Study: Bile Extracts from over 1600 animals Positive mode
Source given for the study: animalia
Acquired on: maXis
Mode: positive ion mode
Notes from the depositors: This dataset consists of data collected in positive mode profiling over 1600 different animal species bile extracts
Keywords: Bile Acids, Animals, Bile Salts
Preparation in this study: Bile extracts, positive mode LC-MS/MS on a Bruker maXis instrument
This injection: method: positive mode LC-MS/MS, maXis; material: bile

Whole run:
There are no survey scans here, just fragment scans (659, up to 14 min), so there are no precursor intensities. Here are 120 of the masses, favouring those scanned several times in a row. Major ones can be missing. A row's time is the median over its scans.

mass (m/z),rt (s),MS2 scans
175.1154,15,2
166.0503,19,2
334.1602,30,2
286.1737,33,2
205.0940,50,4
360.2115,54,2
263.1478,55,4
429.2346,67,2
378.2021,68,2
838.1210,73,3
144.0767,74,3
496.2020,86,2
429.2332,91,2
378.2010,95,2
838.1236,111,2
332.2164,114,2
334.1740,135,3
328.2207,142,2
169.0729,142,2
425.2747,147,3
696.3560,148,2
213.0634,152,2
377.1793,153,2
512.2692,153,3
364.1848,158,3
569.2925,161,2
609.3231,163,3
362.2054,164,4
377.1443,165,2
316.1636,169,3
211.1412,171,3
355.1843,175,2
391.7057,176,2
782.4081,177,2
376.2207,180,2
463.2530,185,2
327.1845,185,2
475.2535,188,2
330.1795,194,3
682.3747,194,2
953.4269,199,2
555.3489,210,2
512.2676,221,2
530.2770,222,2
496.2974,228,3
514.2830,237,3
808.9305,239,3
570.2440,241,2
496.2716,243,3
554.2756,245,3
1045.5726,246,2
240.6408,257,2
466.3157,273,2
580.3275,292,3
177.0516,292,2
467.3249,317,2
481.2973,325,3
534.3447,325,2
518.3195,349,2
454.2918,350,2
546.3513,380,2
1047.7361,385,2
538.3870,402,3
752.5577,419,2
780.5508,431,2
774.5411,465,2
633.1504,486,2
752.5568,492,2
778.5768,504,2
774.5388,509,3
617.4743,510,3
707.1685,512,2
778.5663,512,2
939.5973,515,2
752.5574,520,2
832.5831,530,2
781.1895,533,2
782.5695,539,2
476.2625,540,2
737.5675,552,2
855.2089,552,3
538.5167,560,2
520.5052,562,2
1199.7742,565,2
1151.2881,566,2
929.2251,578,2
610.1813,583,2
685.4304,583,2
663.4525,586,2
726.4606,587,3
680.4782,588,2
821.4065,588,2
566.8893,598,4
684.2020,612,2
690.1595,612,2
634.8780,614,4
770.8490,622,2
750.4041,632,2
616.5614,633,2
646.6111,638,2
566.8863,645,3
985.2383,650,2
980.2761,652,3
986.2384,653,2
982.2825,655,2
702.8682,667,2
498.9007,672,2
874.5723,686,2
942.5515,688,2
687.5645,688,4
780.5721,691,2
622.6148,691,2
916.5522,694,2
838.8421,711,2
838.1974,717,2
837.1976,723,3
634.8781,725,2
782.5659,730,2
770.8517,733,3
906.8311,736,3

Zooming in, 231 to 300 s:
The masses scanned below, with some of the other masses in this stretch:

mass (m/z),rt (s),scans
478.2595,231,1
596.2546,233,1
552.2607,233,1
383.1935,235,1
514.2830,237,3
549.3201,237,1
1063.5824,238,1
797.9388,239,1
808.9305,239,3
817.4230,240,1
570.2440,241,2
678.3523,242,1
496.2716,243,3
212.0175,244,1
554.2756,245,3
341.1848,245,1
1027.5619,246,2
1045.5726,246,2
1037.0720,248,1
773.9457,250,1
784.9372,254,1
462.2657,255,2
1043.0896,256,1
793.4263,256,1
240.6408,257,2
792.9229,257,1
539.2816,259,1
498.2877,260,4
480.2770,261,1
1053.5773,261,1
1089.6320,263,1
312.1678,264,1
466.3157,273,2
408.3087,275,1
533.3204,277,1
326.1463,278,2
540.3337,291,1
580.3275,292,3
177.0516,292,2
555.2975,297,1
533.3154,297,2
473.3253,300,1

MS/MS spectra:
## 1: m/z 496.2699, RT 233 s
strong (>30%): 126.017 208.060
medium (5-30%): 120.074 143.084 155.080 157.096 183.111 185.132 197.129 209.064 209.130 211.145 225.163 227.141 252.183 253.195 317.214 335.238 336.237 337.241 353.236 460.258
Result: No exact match. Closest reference: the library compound, CC(CCC(=O)NCCS(=O)(=O)O)C1C(O)CC2C3C(O)CC4CC(O)CCC4(C)C3CCC21C ([M+H-H2O]+ 498.2884), shifted by -2.0157 (-H2). (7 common, 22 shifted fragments) Ion formula C26H42NO6S+. The link is tentative.
Peak assignments:
  126.017 C5H4NO3+
  143.084 C11H11+
  185.132 C14H17+
  208.060 C10H10NO4+
  225.163 C17H21+
  227.141 C16H19O+
  252.183 C11H26NO5+

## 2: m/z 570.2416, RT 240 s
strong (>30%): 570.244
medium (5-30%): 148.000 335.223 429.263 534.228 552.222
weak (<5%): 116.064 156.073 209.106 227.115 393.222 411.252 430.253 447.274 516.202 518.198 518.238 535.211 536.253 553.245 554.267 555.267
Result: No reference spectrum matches. No confident formula. Losses from the precursor: H2S to 536.253.

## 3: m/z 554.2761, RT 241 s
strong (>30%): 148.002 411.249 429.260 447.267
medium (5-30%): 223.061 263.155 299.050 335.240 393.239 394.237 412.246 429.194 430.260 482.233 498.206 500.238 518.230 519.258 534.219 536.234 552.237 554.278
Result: C26H45NNaO8S+; most likely C26H45NO8S as [M+Na]+. No structure assigned. Class: Steroids and steroid derivatives.
Peak assignments:
  447.267 C24H40NaO6+
  554.278 precursor

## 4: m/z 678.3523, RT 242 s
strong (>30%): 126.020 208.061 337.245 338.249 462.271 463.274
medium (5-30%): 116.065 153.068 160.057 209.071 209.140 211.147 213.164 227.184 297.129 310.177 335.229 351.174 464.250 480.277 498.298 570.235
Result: C32H56NO12S+; most likely C32H55NO12S as [M+H]+. No structure assigned. Class: Steroids and steroid derivatives.
Peak assignments:
  126.020 C5H4NO3+
  209.140 C9H21O5+
  211.147 C16H19+
  213.164 C16H21+
  227.184 C14H27S+
  462.271 C22H40NO9+
  464.250 C21H38NO10+
Structure candidates for C32H55NO12S [M+H]+, most likely first:
  CC(CCC(=O)NCCS(=O)(=O)O)C1CCC2C3C(O)CC4CC(OC5OC(CO)C(O)C(O)C5O)CCC4(C)C3CC(O)C12C: 9%
  CC(CCC(=O)NCCS(=O)(=O)O)C1C(O)CC2C3C(O)CC4CC(OC5OC(CO)C(O)C(O)C5O)CCC4(C)C3CCC21C (in silico): 5%
  other: 86%

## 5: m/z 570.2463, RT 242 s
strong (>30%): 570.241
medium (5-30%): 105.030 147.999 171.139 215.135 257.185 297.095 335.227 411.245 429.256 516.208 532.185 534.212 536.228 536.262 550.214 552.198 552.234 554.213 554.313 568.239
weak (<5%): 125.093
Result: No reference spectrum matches. No confident formula. Losses from the precursor: H2O to 552.234, H2S to 536.262.

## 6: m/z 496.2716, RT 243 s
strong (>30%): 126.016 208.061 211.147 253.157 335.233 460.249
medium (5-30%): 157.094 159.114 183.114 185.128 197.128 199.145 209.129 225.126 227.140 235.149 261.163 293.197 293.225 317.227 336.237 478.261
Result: Composition C26H42NO6S+; not identified further. Class: Steroids and steroid derivatives.
Peak assignments:
  208.061 C10H10NO4+
  211.147 C16H19+
  225.126 C16H17O+
  227.140 C16H19O+
  253.157 C18H21O+
  261.163 C20H21+
  293.197 C14H29O6+
  293.225 C22H29+
  335.233 C24H31O+
  460.249 C26H38NO4S+ (2 H2O lost)
  478.261 C26H40NO5S+ (H2O lost)

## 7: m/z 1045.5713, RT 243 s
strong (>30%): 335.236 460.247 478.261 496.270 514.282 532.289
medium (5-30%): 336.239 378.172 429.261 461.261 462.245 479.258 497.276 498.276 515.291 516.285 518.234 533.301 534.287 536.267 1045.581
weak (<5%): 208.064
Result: Ion formula probably C52H89N2O15S2+. This ion alone may not settle the call.
Peak assignments:
  208.064 C7H14NO4S+
  1045.581 precursor

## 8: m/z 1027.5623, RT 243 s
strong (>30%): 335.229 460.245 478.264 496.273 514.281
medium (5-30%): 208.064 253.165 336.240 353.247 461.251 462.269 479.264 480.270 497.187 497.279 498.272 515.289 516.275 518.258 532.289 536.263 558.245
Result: Composition C52H87N2O14S2+; not identified further. Class: Steroids and steroid derivatives.
Peak assignments:
  208.064 C7H14NO4S+
  253.165 C11H25O6+
  460.245 C29H34NO4+

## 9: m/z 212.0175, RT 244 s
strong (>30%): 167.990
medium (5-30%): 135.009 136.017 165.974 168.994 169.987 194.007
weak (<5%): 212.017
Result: Composition C9H10NOS2+; not identified further. This scan alone may not settle the call. Some main peaks are unassigned, so the spectrum may be mixed.

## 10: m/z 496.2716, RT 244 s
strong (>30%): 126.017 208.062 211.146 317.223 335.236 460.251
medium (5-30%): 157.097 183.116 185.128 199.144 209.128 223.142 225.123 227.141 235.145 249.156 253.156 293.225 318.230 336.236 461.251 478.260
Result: Composition C26H42NO6S+; not identified further. Class: Steroids and steroid derivatives.
Peak assignments:
  126.017 C5H4NO3+
  183.116 C14H15+
  211.146 C16H19+
  227.141 C16H19O+
  235.145 C18H19+
  253.156 C18H21O+
  293.225 C22H29+
  317.223 C24H29+
  318.230 C16H32NO5+
  460.251 C26H38NO4S+ (2 H2O lost)
  478.260 C26H40NO5S+ (H2O lost)

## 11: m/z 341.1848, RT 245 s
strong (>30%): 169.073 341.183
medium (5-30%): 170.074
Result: Ion formula probably C20H25N2O3+. This scan alone may not settle the call.

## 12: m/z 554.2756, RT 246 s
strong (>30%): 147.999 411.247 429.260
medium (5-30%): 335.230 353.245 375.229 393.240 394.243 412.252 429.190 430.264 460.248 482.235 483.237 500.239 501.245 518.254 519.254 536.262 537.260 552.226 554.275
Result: Composition C26H45NNaO8S+; not identified further. Class: Steroids and steroid derivatives.
Peak assignments:
  147.999 C5H3NNaO3+
  536.262 C26H43NNaO7S+ (H2O lost)
  554.275 precursor

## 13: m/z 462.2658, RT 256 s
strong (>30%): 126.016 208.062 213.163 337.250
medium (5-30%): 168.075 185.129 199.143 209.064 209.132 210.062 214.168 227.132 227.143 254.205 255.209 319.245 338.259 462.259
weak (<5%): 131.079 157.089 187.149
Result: Ion formula probably C26H40NO4S+. This scan alone may not settle the call.
Peak assignments:
  209.132 C16H17+
  213.163 C16H21+
  227.143 C16H19O+
  255.209 C19H27+
  319.245 C21H35S+
  337.250 C24H33O+

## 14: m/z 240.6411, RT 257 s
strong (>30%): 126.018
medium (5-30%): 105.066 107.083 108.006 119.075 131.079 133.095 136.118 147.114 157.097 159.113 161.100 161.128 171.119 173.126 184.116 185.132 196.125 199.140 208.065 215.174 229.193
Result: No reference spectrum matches. No confident formula.

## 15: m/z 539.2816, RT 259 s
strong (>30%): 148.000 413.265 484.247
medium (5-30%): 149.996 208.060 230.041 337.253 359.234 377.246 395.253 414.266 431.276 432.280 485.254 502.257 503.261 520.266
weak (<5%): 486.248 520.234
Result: [M+Na]+ of C26H45NO7S; probably Taurocholic acid, CC(CCC(=O)NCCS(=O)(=O)O)C1CCC2C3C(O)CC4CC(O)CCC4(C)C3CC(O)C12C or a near isomer. Class: Steroids and steroid derivatives. The selected precursor is its M+1 isotope peak.

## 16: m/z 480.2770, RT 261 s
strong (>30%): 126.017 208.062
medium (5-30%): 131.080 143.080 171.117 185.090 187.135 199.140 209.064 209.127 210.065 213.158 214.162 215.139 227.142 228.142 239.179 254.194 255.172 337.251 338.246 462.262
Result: [M+H-2H2O]+ of C26H45NO7S; a weak lead is CC(CCC(=O)NCCS(=O)(=O)O)C1C(O)CC2C3C(O)CC4CC(O)CCC4(C)C3CCC21C or something close to it. Class: Steroids and steroid derivatives.
Peak assignments:
  126.017 C5H4NO3+
  171.117 C13H15+
  227.142 C16H19O+
  239.179 C18H23+
  254.194 C15H28NS+
  255.172 C18H23O+
  337.251 C24H33O+
  338.246 C23H32NO+
  462.262 C26H40NO4S+ (H2O lost)
Structure candidates for C26H45NO7S [M+H-2H2O]+, most likely first:
  CC(CCC(=O)NCCS(=O)(=O)O)C1C(O)CC2C3C(O)CC4CC(O)CCC4(C)C3CCC21C: 10%
  CC(CCC(=O)NCCS(=O)(=O)O)C1CCC2C3(O)CCC4CC(O)CCC4(C)C3CC(O)C12C: 3%
  other: 87%

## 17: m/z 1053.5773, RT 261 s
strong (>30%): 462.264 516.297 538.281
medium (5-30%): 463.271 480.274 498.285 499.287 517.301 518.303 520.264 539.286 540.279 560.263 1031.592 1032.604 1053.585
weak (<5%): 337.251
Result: Elutes with scan 16, and the two masses fit one molecule, C26H45NO7S, as [M+H-2H2O]+ there and [2M+Na]+ here. The ion is then C52H90N2NaO14S2+.

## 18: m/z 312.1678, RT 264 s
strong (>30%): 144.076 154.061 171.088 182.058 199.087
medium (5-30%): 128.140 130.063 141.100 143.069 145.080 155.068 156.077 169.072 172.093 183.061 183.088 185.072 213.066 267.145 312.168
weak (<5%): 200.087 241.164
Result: Composition C18H22N3O2+; not identified further.
Peak assignments:
  130.063 C9H8N+
  144.076 C5H10N3O2+
  154.061 C6H8N3O2+
  156.077 C6H10N3O2+
  182.058 C12H8NO+
  185.072 C11H9N2O+
  199.087 C12H11N2O+
  213.066 C12H9N2O2+ (C6H13N lost)
  312.168 precursor

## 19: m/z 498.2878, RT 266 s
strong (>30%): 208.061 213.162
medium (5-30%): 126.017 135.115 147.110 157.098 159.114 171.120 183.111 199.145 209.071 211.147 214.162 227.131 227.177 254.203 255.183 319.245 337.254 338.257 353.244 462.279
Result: Elutes with scan 16, and the two masses fit one molecule, C26H45NO7S, as [M+H-2H2O]+ there and [M+H-H2O]+ here. The ion is then C26H44NO6S+.
Peak assignments:
  126.017 C5H4NO3+
  135.115 C10H15+
  171.120 C10H19S+
  211.147 C16H19+
  213.162 C16H21+
  214.162 C12H24NS+
  227.177 C17H23+
  353.244 C24H33O2+
Structure candidates for C26H45NO7S [M+H-H2O]+, most likely first:
  CC(CCC(=O)NCCS(=O)(=O)O)C1C(O)CC2C3C(O)CC4CC(O)CCC4(C)C3CCC21C: 10%
  CC(CCC(=O)NCCS(=O)(=O)O)C1CCC2C3(O)CCC4CC(O)CCC4(C)C3CC(O)C12C: 4%
  Taurocholic acid, CC(CCC(=O)NCCS(=O)(=O)O)C1CCC2C3C(O)CC4CC(O)CCC4(C)C3CC(O)C12C: 4%
  other: 82%

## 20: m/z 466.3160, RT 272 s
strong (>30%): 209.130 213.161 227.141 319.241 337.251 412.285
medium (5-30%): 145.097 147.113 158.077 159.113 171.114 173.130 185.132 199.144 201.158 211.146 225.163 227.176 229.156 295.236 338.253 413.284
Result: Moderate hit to glycocholic acid, CC(CCC(=O)NCC(=O)O)C1CCC2C3C(O)CC4CC(O)CCC4(C)C3CC(O)C12C; C26H43NO6 as [M+H]+. The formula is firmer than the structure.
Peak assignments:
  185.132 C14H17+
  209.130 C16H17+
  211.146 C16H19+
  225.163 C17H21+
  227.141 C16H19O+
  229.156 C16H21O+
  319.241 C24H31+
  337.251 C24H33O+
  412.285 C26H38NO3+ (3 H2O lost)

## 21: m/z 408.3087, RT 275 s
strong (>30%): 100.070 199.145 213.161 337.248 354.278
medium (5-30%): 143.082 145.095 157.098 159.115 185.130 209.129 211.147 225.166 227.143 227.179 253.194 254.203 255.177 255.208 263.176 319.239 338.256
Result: Composition C24H42NO4+; not identified further. Some main peaks are unassigned, so the spectrum may be mixed.

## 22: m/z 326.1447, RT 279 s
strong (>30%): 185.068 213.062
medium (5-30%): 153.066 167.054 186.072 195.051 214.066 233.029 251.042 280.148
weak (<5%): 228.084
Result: Ion formula probably C18H20N3O3+. This scan alone may not settle the call.
Peak assignments:
  153.066 C7H9N2O2+
  185.068 C11H9N2O+
Structure candidates for C18H19N3O3 [M+H]+, most likely first:
  CC(C)CC(NC(=O)c1cc2c(cn1)[nH]c1ccccc12)C(=O)O: 28%
  CCC(C)C(NC(=O)c1cc2c(cn1)[nH]c1ccccc12)C(=O)O: 4%
  other: 68%

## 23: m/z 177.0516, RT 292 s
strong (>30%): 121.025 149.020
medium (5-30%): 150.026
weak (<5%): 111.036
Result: Ion formula probably C8H10NaO3+. This scan alone may not settle the call.
Peak assignments:
  121.025 C5H6NaO2+ (C3H4O lost)
  149.020 C6H6NaO3+ (C2H4 lost)

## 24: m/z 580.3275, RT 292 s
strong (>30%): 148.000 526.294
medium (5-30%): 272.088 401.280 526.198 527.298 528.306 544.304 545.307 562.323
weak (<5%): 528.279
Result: Level 3: related to the [M+Na]+ ion of (((3a,7a,14a)-3,7,14-trihydroxy-24-oxocholan-24-yl)amino)ethanesulfonic acid, CC(CCC(=O)NCCS(=O)(=O)O)C1CCC2(O)C3C(O)CC4CC(O)CCC4(C)C3CCC12C, with +C3H6 (+42.0470 Da). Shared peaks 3, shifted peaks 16. Ion C29H51NNaO7S+, neutral C29H51NO7S. Treat the relationship as a lead only.
Peak assignments:
  148.000 C5H3NNaO3+

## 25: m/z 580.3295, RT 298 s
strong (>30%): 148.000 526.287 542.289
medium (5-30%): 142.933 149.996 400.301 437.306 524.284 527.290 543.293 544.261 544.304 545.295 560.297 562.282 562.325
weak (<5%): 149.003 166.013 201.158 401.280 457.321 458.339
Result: [M+Na]+ of C29H51NO7S; a weak lead is CC(CCCC(C)C1CCC2C3C(O)CC4CC(O)CCC4(C)C3CC(O)C12C)C(=O)NCCS(=O)(=O)O or something close to it. Class: Steroids and steroid derivatives.
Peak assignments:
  148.000 C5H3NNaO3+
  458.339 C27H49NNaOS+
Structure candidates for C29H51NO7S [M+Na]+, most likely first:
  CC(CCCC(C)C1CCC2C3C(O)CC4CC(O)CCC4(C)C3CC(O)C12C)C(=O)NCCS(=O)(=O)O: 10%
  CC(CCCC(C)C1CCC2C3C(O)CC4CC(O)CC(O)C4(C)C3CCC12C)C(=O)NCCS(=O)(=O)O: 5%
  other: 85%

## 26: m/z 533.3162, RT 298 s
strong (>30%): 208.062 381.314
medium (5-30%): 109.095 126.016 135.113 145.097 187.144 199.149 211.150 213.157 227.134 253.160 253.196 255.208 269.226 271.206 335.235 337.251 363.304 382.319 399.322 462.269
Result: C27H49O8S+; most likely C27H48O8S as [M+H]+. No structure assigned. Class: Steroids and steroid derivatives.
Peak assignments:
  255.208 C19H27+
  269.226 C20H29+
  335.235 C24H31O+
  337.251 C24H33O+
  363.304 C24H43S+
  381.314 C24H45OS+

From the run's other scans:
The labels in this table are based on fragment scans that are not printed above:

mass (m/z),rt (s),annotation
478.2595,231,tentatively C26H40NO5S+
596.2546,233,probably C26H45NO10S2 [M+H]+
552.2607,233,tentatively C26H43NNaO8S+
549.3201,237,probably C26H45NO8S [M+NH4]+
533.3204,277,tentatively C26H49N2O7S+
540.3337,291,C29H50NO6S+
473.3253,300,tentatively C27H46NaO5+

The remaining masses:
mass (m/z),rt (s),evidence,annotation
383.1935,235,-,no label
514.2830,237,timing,probably [M+H-H2O]+ of the molecule that gives 549.3201 (C26H45NO8S)
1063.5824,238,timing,probably [2M+H]+ of the molecule that gives 549.3201 (C26H45NO8S)
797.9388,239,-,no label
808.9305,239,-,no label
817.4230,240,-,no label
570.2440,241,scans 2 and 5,no label
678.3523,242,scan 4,probably C32H55NO12S [M+H]+
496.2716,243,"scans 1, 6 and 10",C26H42NO6S+
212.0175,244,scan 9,probably C9H10NOS2+ (the spectrum may be mixed)
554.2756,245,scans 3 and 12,probably C26H45NO8S [M+Na]+
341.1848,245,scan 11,tentatively C20H25N2O3+
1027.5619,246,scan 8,C52H87N2O14S2+
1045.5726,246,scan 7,tentatively C52H89N2O15S2+
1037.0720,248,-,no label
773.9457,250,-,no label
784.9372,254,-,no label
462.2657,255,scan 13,tentatively C26H40NO4S+
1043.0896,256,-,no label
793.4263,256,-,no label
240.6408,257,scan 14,no label
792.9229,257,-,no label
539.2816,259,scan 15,perhaps an isotope peak of C26H45NNaO7S+
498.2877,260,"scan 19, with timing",probably [M+H-H2O]+ of the molecule that gives 480.2770 (C26H45NO7S)
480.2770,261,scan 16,"tentatively CC(CCC(=O)NCCS(=O)(=O)O)C1C(O)CC2C3C(O)CC4CC(O)CCC4(C)C3CCC21C or an isomer, C26H45NO7S [M+H-2H2O]+"
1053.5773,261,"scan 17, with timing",probably [2M+Na]+ of the molecule that gives 480.2770 (C26H45NO7S)
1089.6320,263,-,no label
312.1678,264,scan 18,C18H22N3O2+
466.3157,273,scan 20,"tentatively glycocholic acid or an isomer, C26H43NO6 [M+H]+"
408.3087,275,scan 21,probably C24H42NO4+ (the spectrum may be mixed)
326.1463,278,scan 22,tentatively C18H20N3O3+
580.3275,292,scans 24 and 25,"tentatively CC(CCCC(C)C1CCC2C3C(O)CC4CC(O)CCC4(C)C3CC(O)C12C)C(=O)NCCS(=O)(=O)O or an isomer, C29H51NO7S [M+Na]+"
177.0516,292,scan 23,tentatively C8H10NaO3+
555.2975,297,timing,probably [M+Na]+ of the molecule that gives 533.3154 (C27H48O8S)
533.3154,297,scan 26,probably C27H48O8S [M+H]+

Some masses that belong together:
- At 237 s, 3 masses probably come from one molecule, C26H45NO8S: 549.3201 [M+NH4]+, 514.2830 [M+H-H2O]+ and 1063.5824 [2M+H]+.
- At 261 s, 3 masses probably come from one molecule, tentatively CC(CCC(=O)NCCS(=O)(=O)O)C1C(O)CC2C3C(O)CC4CC(O)CCC4(C)C3CCC21C or an isomer (C26H45NO7S): 480.2770 [M+H-2H2O]+, 498.2877 [M+H-H2O]+ and 1053.5773 [2M+Na]+.
- At 297 s, 2 masses probably come from one molecule, C27H48O8S: 533.3154 [M+H]+ and 555.2975 [M+Na]+.